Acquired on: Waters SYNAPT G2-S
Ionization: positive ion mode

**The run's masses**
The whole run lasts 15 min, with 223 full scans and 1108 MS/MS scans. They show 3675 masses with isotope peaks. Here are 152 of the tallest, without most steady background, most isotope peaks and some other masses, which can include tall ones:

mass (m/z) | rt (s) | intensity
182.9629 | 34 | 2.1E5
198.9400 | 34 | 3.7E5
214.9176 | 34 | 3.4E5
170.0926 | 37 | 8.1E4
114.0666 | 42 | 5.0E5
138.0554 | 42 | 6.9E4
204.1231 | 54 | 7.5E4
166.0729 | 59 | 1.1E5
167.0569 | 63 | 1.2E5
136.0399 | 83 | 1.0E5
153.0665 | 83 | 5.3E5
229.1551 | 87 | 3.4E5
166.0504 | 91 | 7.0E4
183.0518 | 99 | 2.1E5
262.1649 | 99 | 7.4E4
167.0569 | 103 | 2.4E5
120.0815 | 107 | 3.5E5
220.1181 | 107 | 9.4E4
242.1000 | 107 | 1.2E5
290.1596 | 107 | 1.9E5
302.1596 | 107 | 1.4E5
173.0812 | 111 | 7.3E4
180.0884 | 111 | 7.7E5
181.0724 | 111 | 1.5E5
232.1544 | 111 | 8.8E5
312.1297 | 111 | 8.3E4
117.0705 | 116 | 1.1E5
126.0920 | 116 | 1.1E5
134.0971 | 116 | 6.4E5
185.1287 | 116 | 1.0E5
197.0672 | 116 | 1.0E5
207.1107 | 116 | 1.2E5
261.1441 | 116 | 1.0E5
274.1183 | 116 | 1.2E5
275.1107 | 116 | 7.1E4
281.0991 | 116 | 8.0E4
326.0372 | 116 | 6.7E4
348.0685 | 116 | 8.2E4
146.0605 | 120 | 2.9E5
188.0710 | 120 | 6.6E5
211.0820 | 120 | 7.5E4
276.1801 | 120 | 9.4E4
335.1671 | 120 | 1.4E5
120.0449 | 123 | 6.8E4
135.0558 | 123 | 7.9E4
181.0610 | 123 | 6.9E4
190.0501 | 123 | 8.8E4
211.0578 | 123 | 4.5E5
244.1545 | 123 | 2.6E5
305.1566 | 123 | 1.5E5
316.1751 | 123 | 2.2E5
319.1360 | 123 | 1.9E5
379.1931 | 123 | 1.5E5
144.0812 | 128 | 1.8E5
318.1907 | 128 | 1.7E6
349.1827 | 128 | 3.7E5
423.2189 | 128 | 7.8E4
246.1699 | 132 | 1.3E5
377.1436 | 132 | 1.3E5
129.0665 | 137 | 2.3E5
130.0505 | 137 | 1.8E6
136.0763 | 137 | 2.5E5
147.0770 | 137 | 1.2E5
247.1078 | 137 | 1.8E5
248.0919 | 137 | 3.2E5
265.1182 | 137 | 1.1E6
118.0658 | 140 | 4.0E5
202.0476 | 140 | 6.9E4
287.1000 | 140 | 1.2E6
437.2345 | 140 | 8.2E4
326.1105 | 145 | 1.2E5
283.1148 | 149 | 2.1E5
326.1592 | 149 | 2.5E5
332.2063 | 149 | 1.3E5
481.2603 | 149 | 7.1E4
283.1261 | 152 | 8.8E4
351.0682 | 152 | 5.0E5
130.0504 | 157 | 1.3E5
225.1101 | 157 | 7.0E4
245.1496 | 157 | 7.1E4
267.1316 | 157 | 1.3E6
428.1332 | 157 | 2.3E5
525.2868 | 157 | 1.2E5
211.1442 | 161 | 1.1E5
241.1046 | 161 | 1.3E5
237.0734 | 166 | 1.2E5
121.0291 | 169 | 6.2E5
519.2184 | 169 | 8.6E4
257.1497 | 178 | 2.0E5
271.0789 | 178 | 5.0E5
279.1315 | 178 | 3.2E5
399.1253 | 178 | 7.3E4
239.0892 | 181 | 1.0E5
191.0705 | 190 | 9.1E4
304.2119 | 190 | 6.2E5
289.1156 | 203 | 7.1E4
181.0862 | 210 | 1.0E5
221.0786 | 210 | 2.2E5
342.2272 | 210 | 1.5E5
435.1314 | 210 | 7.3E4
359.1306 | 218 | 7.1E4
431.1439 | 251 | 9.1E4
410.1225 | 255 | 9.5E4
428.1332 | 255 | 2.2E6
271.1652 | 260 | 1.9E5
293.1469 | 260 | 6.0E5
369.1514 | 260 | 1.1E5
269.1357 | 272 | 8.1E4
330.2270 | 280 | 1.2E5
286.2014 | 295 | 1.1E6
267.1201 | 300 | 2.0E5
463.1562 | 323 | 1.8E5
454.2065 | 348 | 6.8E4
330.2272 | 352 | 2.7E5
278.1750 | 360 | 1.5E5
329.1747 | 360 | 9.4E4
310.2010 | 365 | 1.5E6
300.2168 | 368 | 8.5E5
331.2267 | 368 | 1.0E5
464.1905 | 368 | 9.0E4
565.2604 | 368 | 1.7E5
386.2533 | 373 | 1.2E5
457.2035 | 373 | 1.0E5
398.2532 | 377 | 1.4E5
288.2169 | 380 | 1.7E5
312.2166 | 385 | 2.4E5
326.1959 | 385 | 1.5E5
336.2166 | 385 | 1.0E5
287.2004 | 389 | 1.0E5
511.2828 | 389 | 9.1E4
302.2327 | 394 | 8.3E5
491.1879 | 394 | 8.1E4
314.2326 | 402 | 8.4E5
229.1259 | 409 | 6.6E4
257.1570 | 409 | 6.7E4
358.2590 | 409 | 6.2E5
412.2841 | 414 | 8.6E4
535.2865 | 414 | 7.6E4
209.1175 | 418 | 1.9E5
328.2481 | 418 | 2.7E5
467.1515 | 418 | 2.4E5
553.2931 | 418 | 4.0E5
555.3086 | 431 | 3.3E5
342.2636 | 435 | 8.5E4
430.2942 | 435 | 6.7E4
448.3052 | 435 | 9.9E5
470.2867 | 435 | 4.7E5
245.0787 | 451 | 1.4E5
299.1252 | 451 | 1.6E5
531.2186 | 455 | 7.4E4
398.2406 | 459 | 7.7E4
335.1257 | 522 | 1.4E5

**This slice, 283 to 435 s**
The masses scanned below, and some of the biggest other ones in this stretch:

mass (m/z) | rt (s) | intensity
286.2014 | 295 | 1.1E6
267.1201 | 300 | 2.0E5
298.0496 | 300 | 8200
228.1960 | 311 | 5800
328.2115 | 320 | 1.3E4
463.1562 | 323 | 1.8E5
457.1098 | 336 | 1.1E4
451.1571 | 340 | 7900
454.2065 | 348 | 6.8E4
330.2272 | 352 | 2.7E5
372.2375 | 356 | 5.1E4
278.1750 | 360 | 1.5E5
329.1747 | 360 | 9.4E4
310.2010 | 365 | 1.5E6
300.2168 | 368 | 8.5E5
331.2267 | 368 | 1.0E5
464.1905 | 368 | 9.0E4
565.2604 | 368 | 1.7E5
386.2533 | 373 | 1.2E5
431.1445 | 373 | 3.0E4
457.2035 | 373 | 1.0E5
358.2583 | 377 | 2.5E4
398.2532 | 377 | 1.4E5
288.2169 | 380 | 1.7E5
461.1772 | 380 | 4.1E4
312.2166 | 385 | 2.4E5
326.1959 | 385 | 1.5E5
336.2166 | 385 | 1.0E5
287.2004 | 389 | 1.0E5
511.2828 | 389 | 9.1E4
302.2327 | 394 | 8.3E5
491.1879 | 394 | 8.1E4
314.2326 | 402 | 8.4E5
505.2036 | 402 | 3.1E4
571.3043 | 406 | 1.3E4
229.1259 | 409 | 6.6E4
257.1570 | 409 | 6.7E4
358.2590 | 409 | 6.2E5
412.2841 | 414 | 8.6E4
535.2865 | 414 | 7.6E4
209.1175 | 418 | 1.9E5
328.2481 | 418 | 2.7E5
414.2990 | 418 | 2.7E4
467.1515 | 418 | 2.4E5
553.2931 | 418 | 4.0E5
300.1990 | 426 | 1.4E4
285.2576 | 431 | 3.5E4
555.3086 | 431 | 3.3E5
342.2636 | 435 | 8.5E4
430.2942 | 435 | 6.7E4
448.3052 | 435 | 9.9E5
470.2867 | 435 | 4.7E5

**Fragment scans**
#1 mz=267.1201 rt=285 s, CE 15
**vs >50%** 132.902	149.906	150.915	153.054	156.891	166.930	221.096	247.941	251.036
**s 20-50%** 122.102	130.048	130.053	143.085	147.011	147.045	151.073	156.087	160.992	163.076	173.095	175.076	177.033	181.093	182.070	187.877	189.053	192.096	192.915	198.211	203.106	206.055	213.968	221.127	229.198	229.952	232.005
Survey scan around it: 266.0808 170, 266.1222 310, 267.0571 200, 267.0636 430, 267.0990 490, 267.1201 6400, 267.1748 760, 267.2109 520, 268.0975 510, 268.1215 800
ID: Precursor loses CH2O2 + H2O to 203.106. Small ions: 143.085 C11H11+.

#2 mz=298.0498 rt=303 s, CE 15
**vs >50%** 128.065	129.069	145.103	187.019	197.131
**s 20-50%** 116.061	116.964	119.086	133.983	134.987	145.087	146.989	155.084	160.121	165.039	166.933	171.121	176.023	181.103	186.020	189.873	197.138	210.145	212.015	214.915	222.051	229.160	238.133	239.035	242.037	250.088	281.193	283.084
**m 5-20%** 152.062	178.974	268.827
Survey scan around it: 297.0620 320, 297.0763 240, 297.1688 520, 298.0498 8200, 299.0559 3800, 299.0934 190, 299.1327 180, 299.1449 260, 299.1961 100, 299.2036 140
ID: Small ions: 119.086 C9H11+.

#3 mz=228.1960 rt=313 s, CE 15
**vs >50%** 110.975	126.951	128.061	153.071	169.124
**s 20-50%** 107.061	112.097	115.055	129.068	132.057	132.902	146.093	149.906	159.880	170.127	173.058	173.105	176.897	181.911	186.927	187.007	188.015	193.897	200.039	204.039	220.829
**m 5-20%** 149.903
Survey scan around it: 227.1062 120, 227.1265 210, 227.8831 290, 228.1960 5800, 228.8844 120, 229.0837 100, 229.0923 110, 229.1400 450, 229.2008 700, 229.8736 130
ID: Ion formula probably C13H26NO2+. Some main peaks are unassigned, so the spectrum may be mixed.

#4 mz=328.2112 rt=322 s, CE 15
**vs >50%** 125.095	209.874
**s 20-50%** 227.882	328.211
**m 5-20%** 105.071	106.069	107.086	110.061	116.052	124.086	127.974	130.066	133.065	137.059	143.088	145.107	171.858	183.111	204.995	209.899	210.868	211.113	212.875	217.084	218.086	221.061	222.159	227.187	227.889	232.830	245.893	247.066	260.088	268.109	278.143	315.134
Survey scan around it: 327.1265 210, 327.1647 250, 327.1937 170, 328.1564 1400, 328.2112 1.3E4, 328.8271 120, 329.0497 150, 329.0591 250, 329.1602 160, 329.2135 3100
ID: Ion formula probably C17H30NO5+. The call may need more than this one scan. Some main peaks are unassigned, so the spectrum may be mixed.

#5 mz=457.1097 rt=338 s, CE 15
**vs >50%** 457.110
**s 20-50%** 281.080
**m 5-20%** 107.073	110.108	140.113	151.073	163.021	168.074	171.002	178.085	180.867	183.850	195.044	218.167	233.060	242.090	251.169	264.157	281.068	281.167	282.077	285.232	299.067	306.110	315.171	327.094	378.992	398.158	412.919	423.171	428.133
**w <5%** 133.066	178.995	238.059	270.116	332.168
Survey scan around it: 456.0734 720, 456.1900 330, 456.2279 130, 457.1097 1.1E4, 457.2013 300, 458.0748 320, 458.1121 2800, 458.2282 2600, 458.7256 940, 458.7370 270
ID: Precursor loses C6H8O6 to 281.080.

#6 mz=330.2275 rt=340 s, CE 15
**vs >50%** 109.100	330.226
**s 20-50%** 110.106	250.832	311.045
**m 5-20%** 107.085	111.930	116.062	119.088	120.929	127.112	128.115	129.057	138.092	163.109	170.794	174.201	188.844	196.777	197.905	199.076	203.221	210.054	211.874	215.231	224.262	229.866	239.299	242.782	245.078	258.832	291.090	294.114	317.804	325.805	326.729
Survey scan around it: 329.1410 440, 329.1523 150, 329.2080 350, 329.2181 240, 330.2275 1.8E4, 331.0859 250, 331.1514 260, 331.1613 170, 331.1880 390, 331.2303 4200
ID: Ion formula probably C17H32NO5+. This scan alone may not settle the call. Some main peaks are unassigned, so the spectrum may be mixed.

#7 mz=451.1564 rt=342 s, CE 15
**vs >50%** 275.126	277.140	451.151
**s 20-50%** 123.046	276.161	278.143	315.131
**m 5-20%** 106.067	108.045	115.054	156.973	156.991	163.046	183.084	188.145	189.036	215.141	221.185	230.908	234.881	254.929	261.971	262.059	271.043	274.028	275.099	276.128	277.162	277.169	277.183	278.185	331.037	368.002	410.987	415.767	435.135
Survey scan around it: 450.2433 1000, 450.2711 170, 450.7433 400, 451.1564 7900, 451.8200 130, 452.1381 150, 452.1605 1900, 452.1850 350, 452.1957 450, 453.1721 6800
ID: Precursor loses C6H8O6 to 275.126. Small ions: 115.054 C9H7+.

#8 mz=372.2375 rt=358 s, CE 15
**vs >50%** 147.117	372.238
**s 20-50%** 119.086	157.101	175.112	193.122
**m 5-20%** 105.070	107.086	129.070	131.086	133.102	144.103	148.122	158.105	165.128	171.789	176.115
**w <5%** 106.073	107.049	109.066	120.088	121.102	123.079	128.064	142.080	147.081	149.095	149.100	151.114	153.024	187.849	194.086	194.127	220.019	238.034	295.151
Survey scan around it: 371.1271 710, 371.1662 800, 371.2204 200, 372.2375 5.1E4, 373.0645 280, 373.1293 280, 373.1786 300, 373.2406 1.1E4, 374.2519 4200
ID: Ion C19H34NO6+, likely [M+H]+ of C19H33NO6; structure open. Estimated probability 0.88.
Fragment ions:
105.070 = C8H9+
107.049 = C7H7O+
107.086 = C8H11+
109.066 = C7H9O+
119.086 = C9H11+
129.070 = C10H9+
131.086 = C10H11+
133.102 = C10H13+
144.103 = C7H14NO2+
147.081 = C10H11O+
147.117 = C11H15+
149.095 = C10H13O+
157.101 = C12H13+
165.128 = C11H17O+
175.112 = C12H15O+
193.122 = C12H17O2+
372.238 = precursor

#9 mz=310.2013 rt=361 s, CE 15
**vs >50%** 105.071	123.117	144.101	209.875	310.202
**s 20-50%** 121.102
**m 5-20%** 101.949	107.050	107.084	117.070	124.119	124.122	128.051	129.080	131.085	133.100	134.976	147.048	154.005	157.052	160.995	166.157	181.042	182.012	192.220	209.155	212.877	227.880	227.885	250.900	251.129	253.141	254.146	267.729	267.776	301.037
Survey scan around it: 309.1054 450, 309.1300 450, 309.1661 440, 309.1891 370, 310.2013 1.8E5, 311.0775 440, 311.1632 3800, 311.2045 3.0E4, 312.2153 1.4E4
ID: Ion formula probably C17H28NO4+. Estimated probability 0.84.
Fragment ions:
105.071 = C8H9+
107.050 = C7H7O+
117.070 = C9H9+
121.102 = C9H13+
123.117 = C9H15+
128.051 = C9H6N+
131.085 = C10H11+
133.100 = C10H13+
144.101 = C7H14NO2+
209.155 = C13H21O2+
251.129 = C14H19O4+ loss of C3H9N
310.202 = precursor

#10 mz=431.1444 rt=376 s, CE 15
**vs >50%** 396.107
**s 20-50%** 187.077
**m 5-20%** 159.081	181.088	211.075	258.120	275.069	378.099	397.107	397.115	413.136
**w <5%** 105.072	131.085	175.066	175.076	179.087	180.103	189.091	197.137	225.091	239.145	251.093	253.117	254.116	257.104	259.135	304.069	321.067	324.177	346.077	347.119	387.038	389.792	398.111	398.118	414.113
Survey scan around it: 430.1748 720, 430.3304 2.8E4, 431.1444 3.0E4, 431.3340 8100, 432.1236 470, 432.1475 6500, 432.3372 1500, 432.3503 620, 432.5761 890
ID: Ranked ion formulas (unconfirmed): C21H23N2O8+ 0.60. If right, neutral C21H22N2O8, [M+H]+. Under C21H23N2O8+: assigned ions: 413.136 C21H21N2O7+, 397.107 C20H17N2O7+, 396.107 C21H18NO7+, 378.099 C21H16NO6+, 225.091 C15H13O2+, 211.075 C14H11O2+, 187.077 C12H11O2+, 180.103 C10H14NO2+, 179.087 C14H11+, 175.076 C11H11O2+, 159.081 C11H11O+, 131.085 C10H11+. Precursor loses H2O + NH3 to 396.107.

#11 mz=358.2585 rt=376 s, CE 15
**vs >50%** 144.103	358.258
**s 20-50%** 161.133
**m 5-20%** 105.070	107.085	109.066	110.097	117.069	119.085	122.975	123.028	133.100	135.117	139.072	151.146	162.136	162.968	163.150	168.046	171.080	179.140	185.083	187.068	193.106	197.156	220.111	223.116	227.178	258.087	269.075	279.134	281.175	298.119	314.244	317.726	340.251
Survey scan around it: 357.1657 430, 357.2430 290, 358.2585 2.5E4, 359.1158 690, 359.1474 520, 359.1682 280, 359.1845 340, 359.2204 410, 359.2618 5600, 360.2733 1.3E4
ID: Ion formula probably C19H36NO5+. Estimated probability 0.60.
Fragment ions:
105.070 = C8H9+
107.085 = C8H11+
109.066 = C7H9O+
110.097 = C7H12N+
117.069 = C9H9+
119.085 = C9H11+
123.028 = C3H7O5+
135.117 = C10H15+
144.103 = C7H14NO2+
161.133 = C12H17+
171.080 = C12H11O+
193.106 = C8H17O5+
227.178 = C17H23+
281.175 = C16H25O4+
340.251 = C19H34NO4+ loss of H2O
358.258 = precursor

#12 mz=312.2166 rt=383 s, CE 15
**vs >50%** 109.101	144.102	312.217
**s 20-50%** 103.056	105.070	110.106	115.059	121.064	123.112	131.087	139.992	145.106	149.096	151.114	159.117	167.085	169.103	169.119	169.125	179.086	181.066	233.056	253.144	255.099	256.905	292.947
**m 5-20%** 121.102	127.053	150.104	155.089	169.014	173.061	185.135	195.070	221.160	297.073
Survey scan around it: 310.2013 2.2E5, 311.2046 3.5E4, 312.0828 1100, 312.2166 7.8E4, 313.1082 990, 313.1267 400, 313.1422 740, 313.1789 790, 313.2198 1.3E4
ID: Ion formula probably C17H30NO4+.

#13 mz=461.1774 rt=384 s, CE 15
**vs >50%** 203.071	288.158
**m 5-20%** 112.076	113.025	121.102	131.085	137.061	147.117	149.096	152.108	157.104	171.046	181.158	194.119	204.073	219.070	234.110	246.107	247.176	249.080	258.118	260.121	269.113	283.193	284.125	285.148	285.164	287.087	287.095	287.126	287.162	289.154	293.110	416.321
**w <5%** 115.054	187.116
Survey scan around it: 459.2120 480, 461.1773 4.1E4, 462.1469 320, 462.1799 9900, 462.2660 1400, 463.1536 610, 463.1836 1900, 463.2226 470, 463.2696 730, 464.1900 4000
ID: Small ions: 147.117 C11H15+, 121.102 C9H13+.

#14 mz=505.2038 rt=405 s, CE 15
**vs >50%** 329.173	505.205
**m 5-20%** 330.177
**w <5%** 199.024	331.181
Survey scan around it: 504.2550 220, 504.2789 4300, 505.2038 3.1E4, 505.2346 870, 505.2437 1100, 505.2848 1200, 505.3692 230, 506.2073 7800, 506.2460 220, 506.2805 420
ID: Ion C24H34NaO10+, likely [M+Na]+ of C24H34O10; structure open. Estimated probability 0.93.
Fragment ions:
329.173 = C18H26NaO4+
505.205 = precursor

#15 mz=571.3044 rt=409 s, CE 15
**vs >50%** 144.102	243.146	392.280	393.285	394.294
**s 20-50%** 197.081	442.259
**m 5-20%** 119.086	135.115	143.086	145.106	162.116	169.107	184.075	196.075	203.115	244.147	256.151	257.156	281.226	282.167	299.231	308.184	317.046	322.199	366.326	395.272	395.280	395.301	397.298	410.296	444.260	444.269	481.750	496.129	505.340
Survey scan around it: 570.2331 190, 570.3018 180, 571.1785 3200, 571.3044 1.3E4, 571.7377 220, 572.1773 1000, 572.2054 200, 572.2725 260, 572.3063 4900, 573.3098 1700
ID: Precursor loses C5H7NO3 to 442.259, C6H8O6 to 395.272. Small ions: 143.086 C11H11+, 119.086 C9H11+.

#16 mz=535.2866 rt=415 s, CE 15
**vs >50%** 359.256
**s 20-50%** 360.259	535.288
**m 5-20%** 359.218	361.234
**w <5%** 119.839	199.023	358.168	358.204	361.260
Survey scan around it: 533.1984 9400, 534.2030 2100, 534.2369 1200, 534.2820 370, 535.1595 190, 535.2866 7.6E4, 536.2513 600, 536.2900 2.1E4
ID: Ion C27H44NaO9+, likely [M+Na]+ of C27H44O9; structure open. Estimated probability 0.95.
Fragment ions:
359.218 = C20H32NaO4+
359.256 = C21H36NaO3+
361.234 = C20H34NaO4+
535.288 = precursor
Chance of each structure for C27H44O9 [M+Na]+:
Pregnanetriol 3a-O-b-glucuronide, CC(O)C1(O)CCC2C3CCC4CC(OC5OC(C(=O)O)C(O)C(O)C5O)CCC4(C)C3CCC21C (9%)
CC(O)C1CCC2C3CC(O)C4CC(OC5OC(C(=O)O)C(O)C(O)C5O)CCC4(C)C3CCC12C (4%)
not listed (87%)

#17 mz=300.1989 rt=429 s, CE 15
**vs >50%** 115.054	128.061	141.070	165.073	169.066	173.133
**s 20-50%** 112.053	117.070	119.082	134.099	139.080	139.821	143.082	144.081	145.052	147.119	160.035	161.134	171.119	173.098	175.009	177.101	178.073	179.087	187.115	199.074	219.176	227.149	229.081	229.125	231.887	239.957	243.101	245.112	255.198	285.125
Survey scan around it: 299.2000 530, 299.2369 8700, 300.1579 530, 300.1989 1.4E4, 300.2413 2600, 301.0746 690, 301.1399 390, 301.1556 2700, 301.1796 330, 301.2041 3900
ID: Small ions: 173.133 C13H17+, 141.070 C11H9+.

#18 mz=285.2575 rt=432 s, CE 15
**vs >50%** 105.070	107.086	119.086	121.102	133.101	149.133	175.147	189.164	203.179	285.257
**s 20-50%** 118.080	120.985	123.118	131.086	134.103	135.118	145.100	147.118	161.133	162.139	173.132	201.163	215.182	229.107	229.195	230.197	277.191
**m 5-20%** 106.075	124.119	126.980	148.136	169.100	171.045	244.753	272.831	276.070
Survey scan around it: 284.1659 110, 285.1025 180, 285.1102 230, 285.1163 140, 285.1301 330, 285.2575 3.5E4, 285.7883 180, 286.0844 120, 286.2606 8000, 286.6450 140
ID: The ion is C21H33+. Estimated probability 1.00.
Fragment ions:
105.070 = C8H9+
107.086 = C8H11+
119.086 = C9H11+
121.102 = C9H13+
131.086 = C10H11+
133.101 = C10H13+
135.118 = C10H15+
145.100 = C11H13+
149.133 = C11H17+
161.133 = C12H17+
173.132 = C13H17+
175.147 = C13H19+
189.164 = C14H21+ loss of C7H12
201.163 = C15H21+ loss of C6H12
203.179 = C15H23+ loss of C6H10
229.195 = C17H25+ loss of C4H8
285.257 = precursor
Chance of each structure for C21H36O2 [M+H-2H2O]+:
pregnanediol, CC(O)C1CCC2C3CCC4CC(O)CCC4(C)C3CCC12C (44%)
not listed (56%)

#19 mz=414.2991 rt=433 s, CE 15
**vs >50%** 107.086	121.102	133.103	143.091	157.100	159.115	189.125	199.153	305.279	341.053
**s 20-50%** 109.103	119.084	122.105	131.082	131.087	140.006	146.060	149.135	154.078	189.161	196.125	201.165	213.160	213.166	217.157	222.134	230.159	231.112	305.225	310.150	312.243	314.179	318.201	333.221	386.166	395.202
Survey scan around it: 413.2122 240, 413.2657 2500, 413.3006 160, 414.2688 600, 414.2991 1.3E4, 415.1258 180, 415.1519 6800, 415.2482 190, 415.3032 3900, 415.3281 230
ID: The ion is C26H40NO3+. This scan alone may not settle the call. Some main peaks are unassigned, so the spectrum may be mixed.

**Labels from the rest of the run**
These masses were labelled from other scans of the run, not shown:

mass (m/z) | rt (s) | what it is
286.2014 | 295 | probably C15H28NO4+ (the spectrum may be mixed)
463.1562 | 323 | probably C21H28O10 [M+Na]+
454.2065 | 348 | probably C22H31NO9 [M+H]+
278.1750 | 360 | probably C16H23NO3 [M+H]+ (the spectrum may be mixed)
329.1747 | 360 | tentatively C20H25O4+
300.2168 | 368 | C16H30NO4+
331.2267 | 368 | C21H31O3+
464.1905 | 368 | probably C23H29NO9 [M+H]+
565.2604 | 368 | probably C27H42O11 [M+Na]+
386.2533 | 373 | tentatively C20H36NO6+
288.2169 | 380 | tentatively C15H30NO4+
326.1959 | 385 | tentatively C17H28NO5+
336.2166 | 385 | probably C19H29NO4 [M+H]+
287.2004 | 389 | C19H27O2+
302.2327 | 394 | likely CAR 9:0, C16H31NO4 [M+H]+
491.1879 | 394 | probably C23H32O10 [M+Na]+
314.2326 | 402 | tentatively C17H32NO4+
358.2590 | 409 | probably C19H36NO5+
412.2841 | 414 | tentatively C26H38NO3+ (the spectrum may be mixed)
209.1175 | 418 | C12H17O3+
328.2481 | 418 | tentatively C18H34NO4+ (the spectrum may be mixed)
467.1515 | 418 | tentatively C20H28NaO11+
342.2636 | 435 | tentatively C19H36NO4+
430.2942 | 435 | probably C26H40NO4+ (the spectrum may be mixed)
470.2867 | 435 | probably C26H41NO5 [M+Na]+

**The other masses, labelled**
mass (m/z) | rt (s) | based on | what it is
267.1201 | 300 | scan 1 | unknown
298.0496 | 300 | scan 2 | unknown
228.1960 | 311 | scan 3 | tentatively C13H26NO2+ (the spectrum may be mixed)
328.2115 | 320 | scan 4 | tentatively C17H30NO5+ (the spectrum may be mixed)
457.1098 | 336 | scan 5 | unknown
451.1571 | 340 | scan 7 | unknown
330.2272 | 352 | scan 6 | tentatively C17H32NO5+ (the spectrum may be mixed)
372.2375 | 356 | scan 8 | probably C19H33NO6 [M+H]+
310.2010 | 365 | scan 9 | tentatively C17H28NO4+
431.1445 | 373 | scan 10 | unknown
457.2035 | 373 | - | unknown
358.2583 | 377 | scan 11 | tentatively C19H36NO5+
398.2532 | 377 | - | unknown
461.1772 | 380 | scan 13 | unknown
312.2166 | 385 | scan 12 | tentatively C17H30NO4+
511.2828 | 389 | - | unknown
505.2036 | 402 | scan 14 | probably C24H34O10 [M+Na]+
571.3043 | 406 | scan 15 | unknown
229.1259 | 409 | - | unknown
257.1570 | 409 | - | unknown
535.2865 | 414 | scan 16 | probably C27H44O9 [M+Na]+
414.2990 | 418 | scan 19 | probably C26H40NO3+ (the spectrum may be mixed)
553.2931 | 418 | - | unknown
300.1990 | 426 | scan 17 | unknown
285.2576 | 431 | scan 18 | C21H33+
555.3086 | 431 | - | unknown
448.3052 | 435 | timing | probably [M+H]+ of the molecule that gives 470.2867 (C26H41NO5)

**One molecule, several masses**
- At 435 s, 2 masses probably come from one molecule, C26H41NO5: 470.2867 [M+Na]+ and 448.3052 [M+H]+.